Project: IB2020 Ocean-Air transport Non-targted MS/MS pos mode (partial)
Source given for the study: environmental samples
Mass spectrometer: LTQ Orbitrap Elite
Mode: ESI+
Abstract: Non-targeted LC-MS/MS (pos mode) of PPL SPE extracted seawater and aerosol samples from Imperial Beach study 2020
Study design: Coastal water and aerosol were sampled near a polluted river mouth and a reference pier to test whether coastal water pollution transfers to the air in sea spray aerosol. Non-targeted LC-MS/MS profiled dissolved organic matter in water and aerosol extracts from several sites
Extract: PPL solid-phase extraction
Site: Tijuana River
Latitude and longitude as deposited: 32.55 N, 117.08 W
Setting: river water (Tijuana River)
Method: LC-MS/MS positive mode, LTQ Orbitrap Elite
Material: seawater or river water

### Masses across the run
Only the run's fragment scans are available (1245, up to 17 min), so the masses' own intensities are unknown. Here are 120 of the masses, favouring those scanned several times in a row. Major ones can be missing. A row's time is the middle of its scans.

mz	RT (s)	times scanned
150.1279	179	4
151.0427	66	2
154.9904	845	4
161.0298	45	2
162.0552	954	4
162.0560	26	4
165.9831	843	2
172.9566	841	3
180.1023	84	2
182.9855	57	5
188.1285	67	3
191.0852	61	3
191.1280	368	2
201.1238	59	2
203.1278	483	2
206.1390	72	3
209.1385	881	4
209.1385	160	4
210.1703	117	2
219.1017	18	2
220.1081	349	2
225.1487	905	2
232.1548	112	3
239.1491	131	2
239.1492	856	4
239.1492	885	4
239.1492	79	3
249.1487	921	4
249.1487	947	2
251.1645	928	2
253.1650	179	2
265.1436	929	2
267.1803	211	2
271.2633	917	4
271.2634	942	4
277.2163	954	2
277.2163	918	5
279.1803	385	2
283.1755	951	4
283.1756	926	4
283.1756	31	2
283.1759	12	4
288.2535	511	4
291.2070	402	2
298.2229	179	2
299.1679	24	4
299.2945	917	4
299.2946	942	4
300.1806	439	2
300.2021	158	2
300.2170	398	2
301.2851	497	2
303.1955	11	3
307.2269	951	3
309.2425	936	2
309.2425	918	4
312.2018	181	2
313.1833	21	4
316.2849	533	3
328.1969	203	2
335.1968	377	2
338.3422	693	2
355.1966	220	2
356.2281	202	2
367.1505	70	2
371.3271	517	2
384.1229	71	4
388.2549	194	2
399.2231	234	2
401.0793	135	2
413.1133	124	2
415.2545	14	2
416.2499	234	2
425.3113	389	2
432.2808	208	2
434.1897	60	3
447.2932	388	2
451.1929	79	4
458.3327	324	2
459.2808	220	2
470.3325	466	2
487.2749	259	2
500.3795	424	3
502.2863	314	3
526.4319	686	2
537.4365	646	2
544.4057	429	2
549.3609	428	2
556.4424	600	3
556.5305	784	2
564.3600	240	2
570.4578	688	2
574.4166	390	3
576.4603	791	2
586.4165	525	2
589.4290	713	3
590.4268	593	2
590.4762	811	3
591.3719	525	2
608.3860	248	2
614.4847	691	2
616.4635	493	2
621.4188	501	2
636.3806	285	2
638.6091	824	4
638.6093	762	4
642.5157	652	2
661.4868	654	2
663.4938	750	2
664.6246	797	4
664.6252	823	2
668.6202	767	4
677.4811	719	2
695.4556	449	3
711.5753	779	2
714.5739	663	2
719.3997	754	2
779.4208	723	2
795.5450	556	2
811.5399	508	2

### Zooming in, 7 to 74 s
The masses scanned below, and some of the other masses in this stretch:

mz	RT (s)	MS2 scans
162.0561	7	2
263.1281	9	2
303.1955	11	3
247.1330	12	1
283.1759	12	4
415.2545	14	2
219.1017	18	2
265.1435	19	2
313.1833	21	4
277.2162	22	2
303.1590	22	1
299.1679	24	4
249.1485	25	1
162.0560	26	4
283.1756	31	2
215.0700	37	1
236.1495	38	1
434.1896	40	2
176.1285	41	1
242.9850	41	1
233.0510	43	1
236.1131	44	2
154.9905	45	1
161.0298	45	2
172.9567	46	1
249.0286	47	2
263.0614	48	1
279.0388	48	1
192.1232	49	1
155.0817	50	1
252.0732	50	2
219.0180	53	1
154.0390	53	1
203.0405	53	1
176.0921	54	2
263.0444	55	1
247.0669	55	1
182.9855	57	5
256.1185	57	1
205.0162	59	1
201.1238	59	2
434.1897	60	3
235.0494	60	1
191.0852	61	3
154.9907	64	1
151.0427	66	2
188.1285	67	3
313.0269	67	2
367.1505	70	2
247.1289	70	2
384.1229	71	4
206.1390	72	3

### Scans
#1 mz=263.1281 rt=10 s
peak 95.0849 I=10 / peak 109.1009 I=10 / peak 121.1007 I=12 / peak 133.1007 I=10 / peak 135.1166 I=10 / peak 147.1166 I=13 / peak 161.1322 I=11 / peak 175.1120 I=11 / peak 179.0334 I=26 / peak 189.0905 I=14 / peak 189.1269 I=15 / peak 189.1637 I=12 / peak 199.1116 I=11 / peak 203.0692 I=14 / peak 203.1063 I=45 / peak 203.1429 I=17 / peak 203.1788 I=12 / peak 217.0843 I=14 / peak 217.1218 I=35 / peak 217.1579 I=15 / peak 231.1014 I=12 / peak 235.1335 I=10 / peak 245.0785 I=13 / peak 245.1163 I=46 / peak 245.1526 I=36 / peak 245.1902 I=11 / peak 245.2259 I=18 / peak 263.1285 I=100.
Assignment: Precursor loses H2O to 245.1163, CH2O2 to 217.1218, C2H4O2 to 203.1063, C2H2O3 to 189.1269. Fragments with one fitting formula: 161.1322 C12H17+, 147.1166 C11H15+, 135.1166 C10H15+, 133.1007 C10H13+, 121.1007 C9H13+, 109.1009 C8H13+, 95.0849 C7H11+.

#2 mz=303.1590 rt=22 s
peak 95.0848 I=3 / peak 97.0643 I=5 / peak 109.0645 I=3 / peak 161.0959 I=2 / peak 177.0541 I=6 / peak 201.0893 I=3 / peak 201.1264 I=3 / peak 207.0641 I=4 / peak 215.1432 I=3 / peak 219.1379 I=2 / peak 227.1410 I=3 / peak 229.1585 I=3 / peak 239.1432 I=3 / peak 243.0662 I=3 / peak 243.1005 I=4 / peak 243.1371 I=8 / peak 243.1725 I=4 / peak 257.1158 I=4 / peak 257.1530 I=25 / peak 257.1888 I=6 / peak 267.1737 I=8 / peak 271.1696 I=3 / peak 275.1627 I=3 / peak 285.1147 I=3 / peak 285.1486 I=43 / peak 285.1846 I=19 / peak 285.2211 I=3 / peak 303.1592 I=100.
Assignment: The ion is C18H23O4+.

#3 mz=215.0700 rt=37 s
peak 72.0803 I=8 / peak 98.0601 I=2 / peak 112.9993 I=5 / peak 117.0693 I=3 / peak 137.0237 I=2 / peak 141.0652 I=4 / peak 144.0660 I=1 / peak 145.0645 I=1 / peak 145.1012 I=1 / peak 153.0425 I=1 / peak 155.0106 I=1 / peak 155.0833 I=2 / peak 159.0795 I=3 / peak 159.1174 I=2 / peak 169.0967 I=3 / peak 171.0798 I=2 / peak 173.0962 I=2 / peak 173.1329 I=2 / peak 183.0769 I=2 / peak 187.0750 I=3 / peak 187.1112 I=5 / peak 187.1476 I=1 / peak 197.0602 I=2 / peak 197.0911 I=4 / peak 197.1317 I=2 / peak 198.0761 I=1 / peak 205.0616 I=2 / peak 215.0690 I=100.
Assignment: Precursor loses CO to 187.0750, CO2 to 171.0798. Fragments with one fitting formula: 169.0967 C8H13N2O2+, 141.0652 C6H9N2O2+, 117.0693 C9H9+, 98.0601 C5H8NO+, 72.0803 C4H10N+.

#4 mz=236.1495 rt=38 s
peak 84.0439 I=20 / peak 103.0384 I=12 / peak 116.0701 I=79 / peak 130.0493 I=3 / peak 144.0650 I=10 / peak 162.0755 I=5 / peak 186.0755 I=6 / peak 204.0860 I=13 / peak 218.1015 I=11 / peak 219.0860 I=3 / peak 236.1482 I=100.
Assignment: Tentative composition C10H22NO5+.
Annotated peaks:
236.1482 = C10H22NO5+ (precursor)
162.0755 = C6H12NO4+ loss of C4H10O
116.0701 = C5H10NO2+
103.0384 = C4H7O3+
84.0439 = C4H6NO+

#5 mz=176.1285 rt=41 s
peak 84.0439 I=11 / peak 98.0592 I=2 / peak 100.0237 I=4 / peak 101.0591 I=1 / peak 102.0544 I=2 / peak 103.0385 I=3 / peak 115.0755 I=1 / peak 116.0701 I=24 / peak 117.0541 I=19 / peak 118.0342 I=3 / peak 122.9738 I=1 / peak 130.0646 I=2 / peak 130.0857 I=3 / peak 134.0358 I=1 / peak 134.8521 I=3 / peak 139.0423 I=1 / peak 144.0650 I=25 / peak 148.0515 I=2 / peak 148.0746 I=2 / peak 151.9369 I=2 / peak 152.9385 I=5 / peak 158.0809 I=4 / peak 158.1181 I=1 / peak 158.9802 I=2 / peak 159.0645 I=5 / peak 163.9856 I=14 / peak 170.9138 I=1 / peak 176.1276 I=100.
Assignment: The ion is C8H18NO3+.

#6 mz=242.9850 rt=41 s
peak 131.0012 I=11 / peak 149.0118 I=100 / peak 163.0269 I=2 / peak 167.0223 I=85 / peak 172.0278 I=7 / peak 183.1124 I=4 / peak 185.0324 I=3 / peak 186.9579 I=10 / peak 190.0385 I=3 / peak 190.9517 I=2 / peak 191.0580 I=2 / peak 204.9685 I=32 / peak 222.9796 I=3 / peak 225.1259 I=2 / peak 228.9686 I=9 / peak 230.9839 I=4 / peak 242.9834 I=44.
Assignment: Likely metal adduct ion.

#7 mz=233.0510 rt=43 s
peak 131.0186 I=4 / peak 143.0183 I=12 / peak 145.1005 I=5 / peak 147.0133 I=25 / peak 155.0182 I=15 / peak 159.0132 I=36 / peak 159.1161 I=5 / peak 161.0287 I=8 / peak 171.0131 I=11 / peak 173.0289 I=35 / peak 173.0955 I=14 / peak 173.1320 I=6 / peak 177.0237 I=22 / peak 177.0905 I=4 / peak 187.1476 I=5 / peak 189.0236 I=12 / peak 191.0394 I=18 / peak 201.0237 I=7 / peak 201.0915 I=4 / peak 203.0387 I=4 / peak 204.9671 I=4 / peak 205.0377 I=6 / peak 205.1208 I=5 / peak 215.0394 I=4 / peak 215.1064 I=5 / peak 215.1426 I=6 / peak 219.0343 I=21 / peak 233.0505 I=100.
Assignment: Precursor loses H2O to 215.0394, CH4O to 201.0237, C2H2O to 191.0394, C2H4O2 to 173.0289. Ranked ion formulas (unconfirmed): C8H14N2O2PS+ 0.09.

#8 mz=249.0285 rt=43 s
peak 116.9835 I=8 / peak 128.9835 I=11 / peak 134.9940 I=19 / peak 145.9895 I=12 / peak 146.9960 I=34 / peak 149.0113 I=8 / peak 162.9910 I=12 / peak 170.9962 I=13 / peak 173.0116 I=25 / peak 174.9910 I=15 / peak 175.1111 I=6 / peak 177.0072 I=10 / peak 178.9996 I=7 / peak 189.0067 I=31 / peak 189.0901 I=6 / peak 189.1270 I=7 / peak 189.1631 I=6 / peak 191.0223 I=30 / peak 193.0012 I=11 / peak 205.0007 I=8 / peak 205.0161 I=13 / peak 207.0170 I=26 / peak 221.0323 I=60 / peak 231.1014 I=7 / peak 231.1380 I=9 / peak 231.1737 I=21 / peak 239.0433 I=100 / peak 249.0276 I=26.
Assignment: Precursor loses CO to 221.0323, C2H2O to 207.0170, C2H4O2 to 189.0067.

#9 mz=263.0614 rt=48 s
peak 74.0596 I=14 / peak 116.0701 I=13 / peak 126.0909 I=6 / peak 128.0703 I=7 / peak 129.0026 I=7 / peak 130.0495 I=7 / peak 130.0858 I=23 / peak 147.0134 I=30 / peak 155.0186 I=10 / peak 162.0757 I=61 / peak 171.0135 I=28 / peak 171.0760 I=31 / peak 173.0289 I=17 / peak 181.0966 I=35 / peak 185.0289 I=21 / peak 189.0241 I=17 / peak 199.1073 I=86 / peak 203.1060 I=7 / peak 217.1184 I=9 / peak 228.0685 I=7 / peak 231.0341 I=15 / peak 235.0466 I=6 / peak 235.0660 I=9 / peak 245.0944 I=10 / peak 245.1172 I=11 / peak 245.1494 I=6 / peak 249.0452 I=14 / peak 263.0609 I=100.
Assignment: Precursor loses CO to 235.0660, CH4O to 231.0341. Fragments with one fitting formula: 171.0760 C7H11N2O3+, 116.0701 C5H10NO2+.

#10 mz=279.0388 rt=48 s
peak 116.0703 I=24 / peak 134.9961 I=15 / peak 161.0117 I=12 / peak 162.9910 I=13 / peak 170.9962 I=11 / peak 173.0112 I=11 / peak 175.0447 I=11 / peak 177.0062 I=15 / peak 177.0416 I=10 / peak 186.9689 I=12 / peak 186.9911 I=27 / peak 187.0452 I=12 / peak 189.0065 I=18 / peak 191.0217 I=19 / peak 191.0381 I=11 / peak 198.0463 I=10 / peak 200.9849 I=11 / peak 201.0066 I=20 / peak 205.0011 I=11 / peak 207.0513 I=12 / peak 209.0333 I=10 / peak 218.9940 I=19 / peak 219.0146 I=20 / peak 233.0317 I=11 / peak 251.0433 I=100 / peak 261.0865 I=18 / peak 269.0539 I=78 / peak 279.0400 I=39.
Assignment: Precursor loses CO to 251.0433, CH2O2 to 233.0317. Fragments with one fitting formula: 116.0703 C5H10NO2+.

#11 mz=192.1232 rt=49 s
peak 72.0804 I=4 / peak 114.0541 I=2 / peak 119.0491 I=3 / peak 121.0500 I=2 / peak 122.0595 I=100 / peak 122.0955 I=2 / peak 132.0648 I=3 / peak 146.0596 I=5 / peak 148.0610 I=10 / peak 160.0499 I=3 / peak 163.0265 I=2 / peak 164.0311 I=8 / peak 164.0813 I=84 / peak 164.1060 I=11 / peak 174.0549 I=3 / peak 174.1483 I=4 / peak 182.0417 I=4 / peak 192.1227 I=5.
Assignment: Likely formula C8H17NO4 ([M+H]+, ion C8H18NO4+).

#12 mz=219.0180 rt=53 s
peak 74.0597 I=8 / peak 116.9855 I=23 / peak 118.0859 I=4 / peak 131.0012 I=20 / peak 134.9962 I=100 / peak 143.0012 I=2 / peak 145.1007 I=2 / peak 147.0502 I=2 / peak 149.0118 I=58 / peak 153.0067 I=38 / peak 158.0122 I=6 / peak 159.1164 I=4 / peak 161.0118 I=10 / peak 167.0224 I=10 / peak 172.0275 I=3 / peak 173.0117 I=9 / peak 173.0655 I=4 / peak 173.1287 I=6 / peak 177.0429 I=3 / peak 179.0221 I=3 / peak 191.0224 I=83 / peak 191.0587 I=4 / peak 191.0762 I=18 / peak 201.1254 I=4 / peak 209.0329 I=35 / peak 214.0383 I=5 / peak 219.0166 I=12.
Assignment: Probably not a sample metabolite as such: calcium adduct ion, CaC6H11O6+.

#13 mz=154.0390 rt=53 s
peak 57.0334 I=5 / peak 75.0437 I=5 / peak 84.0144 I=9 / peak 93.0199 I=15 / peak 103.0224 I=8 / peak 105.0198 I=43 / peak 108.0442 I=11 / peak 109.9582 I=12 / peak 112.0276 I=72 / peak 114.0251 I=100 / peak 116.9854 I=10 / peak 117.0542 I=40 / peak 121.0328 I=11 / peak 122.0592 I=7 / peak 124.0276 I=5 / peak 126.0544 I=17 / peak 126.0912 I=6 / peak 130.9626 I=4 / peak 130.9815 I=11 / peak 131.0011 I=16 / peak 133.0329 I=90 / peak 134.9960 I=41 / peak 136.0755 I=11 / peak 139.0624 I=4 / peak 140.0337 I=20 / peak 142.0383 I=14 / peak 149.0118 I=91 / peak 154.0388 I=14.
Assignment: Precursor loses C2H2O to 112.0276. Fragments with one fitting formula: 108.0442 C6H6NO+, 75.0437 C3H7O2+.

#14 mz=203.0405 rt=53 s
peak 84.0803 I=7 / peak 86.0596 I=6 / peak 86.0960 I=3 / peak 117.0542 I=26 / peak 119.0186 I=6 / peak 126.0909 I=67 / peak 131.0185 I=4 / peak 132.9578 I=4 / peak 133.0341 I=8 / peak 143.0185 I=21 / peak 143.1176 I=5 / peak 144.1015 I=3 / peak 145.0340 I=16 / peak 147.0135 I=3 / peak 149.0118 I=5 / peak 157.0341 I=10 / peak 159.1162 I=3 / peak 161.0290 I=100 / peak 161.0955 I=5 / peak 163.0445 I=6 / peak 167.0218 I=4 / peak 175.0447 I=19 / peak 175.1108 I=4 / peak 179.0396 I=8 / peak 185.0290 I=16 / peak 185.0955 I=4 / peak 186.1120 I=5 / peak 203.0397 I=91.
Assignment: Precursor loses H2O to 185.0290, CO to 175.0447, C2H2O to 161.0290, C2H4O2 to 143.0185.

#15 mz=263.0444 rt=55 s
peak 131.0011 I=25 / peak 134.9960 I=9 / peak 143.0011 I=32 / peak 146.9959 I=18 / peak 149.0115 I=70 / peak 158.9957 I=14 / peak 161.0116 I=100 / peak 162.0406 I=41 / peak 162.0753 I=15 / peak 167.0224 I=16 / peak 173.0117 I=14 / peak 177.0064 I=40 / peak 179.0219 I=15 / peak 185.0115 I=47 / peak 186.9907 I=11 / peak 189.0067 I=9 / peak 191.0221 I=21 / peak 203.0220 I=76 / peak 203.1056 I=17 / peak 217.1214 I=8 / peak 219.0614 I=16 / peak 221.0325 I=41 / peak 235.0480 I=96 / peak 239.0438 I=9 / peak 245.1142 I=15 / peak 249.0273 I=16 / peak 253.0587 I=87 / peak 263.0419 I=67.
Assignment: Likely metal adduct ion.

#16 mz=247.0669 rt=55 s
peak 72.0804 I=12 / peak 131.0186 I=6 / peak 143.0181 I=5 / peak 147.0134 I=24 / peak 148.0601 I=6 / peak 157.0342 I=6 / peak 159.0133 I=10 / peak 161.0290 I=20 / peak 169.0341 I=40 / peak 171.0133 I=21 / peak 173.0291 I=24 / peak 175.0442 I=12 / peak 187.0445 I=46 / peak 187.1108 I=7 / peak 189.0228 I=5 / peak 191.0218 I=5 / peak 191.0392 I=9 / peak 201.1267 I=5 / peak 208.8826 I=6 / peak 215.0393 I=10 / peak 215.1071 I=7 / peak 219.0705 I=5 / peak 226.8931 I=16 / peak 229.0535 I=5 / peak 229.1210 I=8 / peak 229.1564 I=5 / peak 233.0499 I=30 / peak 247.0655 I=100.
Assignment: Precursor loses CO to 219.0705, CH4O to 215.0393, C2H4O2 to 187.0445. Fragments with one fitting formula: 148.0601 C5H10NO4+, 72.0804 C4H10N+.

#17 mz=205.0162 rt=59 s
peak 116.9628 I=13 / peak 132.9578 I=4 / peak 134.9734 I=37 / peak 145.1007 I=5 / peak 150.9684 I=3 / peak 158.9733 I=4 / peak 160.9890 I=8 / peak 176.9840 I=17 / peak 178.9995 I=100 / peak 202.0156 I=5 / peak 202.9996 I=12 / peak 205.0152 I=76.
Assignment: Probably not a sample metabolite as such: iron adduct ion, FeC6H13O4+.

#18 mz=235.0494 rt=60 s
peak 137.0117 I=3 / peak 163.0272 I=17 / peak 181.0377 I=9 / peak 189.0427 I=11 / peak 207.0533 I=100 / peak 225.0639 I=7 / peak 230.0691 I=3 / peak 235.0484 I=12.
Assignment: Likely metal adduct ion.

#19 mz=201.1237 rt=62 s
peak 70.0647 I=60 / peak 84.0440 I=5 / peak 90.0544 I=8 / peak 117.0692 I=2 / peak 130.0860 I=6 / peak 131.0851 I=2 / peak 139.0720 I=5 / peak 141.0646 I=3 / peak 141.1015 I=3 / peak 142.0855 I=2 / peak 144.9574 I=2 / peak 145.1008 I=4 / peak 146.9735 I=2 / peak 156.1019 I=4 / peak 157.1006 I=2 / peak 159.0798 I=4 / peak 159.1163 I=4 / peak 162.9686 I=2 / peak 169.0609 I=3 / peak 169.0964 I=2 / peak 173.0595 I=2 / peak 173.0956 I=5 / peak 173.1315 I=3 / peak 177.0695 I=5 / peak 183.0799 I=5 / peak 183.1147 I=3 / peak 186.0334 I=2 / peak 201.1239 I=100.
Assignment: Likely formula C9H16N2O3 ([M+H]+, ion C9H17N2O3+).
Annotated peaks:
201.1239 = C9H17N2O3+ (precursor)
156.1019 = C8H14NO2+ loss of CH3NO
141.1015 = C7H13N2O+ loss of C2H4O2
141.0646 = C6H9N2O2+ loss of C3H8O
130.0860 = C6H12NO2+ loss of C3H5NO
90.0544 = C3H8NO2+
84.0440 = C4H6NO+
70.0647 = C4H8N+

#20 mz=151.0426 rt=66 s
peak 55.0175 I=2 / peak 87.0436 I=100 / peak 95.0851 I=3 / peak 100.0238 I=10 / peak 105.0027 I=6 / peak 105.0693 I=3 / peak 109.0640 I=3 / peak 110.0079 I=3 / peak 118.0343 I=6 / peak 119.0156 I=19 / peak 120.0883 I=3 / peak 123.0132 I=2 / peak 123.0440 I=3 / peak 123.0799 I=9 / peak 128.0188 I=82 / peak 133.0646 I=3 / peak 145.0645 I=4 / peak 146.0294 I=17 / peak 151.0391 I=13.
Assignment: Likely formula C5H10O3S ([M+H]+, ion C5H11O3S+).
Annotated peaks:
119.0156 = C4H7O2S+ loss of CH4O
87.0436 = C4H7O2+ loss of CH4OS

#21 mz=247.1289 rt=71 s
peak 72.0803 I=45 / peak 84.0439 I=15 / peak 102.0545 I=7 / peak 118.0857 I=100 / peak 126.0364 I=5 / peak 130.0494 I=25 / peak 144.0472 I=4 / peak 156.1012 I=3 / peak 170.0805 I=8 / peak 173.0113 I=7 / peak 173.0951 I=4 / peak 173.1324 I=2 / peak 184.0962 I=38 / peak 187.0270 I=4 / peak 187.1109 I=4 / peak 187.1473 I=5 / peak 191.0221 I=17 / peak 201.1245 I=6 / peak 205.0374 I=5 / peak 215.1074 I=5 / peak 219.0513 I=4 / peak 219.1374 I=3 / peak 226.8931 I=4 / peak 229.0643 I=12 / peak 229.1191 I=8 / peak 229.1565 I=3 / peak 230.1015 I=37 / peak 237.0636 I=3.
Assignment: [M+H]+ of C10H18N2O5; best candidate, uncertain: gamma-glutamylvaline, CC(C)C(NC(=O)CCC(N)C(=O)O)C(=O)O. Likely class: Carboxylic acids and derivatives.
Structure candidates for C10H18N2O5 [M+H]+, most likely first:
gamma-glutamylvaline, CC(C)C(NC(=O)CCC(N)C(=O)O)C(=O)O (64%)
2-amino-5-[[(1S)-1-carboxybutyl]amino]-5-oxopentanoic acid, CCCC(NC(=O)CCC(N)C(=O)O)C(=O)O (4%)
none of these (32%)
Annotated peaks:
230.1015 = C10H16NO5+ loss of NH3
184.0962 = C9H14NO3+ loss of CH5NO2
170.0805 = C8H12NO3+ loss of C2H7NO2
130.0494 = C5H8NO3+
118.0857 = C5H12NO2+
102.0545 = C4H8NO2+
84.0439 = C4H6NO+
72.0803 = C4H10N+

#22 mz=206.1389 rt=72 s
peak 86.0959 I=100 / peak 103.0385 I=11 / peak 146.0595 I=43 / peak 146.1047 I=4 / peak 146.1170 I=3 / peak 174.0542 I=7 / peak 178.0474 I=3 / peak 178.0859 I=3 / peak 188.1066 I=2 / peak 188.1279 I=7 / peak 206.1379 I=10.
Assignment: Tentative composition C9H20NO4+. Likely class: Carboxylic acids and derivatives.
Annotated peaks:
206.1379 = C9H20NO4+ (precursor)
188.1279 = C9H18NO3+ loss of H2O
103.0385 = C4H7O3+
86.0959 = C5H12N+

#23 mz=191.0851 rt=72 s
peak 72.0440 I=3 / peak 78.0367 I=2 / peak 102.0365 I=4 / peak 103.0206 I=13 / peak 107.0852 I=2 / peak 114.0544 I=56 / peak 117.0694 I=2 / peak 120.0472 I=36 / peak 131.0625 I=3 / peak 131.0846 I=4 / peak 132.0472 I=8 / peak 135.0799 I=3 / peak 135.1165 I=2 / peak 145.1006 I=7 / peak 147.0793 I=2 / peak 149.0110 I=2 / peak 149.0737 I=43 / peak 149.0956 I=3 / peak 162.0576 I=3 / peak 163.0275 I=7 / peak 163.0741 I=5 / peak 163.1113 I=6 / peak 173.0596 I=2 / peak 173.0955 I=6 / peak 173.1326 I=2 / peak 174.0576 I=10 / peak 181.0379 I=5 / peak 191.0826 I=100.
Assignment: Precursor loses NH3 to 174.0576, C2H2O to 149.0737. Ranked ion formulas (unconfirmed): C7H15N2O2S+ 0.93. If right, neutral C7H14N2O2S, [M+H]+. Assuming C7H15N2O2S+: assigned ions: 174.0576 C7H12NO2S+, 162.0576 C6H12NO2S+, 149.0737 C5H13N2OS+, 132.0472 C5H10NOS+, 131.0625 C5H11N2S+, 120.0472 C4H10NOS+, 114.0544 C5H8NO2+, 103.0206 C4H7OS+, 102.0365 C4H8NS+, 72.0440 C3H6NO+.

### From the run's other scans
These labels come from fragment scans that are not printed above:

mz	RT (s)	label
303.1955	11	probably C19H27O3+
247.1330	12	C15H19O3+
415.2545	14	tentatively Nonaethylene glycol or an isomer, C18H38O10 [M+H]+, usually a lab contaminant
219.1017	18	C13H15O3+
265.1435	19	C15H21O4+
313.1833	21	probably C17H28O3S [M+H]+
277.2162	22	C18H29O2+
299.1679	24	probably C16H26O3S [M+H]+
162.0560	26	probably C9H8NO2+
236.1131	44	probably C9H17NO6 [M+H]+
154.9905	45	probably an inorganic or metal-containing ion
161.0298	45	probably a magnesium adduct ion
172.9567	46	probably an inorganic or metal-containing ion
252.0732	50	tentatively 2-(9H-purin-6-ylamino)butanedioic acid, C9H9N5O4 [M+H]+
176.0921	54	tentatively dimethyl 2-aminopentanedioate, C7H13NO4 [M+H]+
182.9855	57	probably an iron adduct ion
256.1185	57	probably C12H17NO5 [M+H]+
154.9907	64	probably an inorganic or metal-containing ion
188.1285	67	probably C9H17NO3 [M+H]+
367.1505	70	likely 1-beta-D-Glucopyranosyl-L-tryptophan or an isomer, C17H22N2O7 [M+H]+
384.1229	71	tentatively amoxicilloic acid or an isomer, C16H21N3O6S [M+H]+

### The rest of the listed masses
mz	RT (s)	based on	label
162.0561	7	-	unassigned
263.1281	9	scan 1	unassigned
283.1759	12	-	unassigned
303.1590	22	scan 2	probably C18H23O4+
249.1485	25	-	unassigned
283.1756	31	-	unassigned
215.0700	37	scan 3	unassigned
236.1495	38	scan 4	tentatively C10H22NO5+
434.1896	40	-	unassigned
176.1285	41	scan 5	probably C8H18NO3+
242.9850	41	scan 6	probably a metal adduct ion
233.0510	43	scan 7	unassigned
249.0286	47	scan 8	unassigned
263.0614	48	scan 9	unassigned
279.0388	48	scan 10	unassigned
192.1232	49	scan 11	probably C8H17NO4 [M+H]+
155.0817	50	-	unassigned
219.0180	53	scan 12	probably a calcium adduct ion
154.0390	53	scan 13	unassigned
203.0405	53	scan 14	unassigned
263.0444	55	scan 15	probably a metal adduct ion
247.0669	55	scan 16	unassigned
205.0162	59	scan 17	probably an iron adduct ion
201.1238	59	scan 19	probably C9H16N2O3 [M+H]+
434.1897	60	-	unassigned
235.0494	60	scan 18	probably a metal adduct ion
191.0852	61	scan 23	unassigned
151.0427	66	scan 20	probably C5H10O3S [M+H]+
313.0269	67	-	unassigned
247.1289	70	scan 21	tentatively gamma-glutamylvaline, C10H18N2O5 [M+H]+
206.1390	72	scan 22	tentatively C9H20NO4+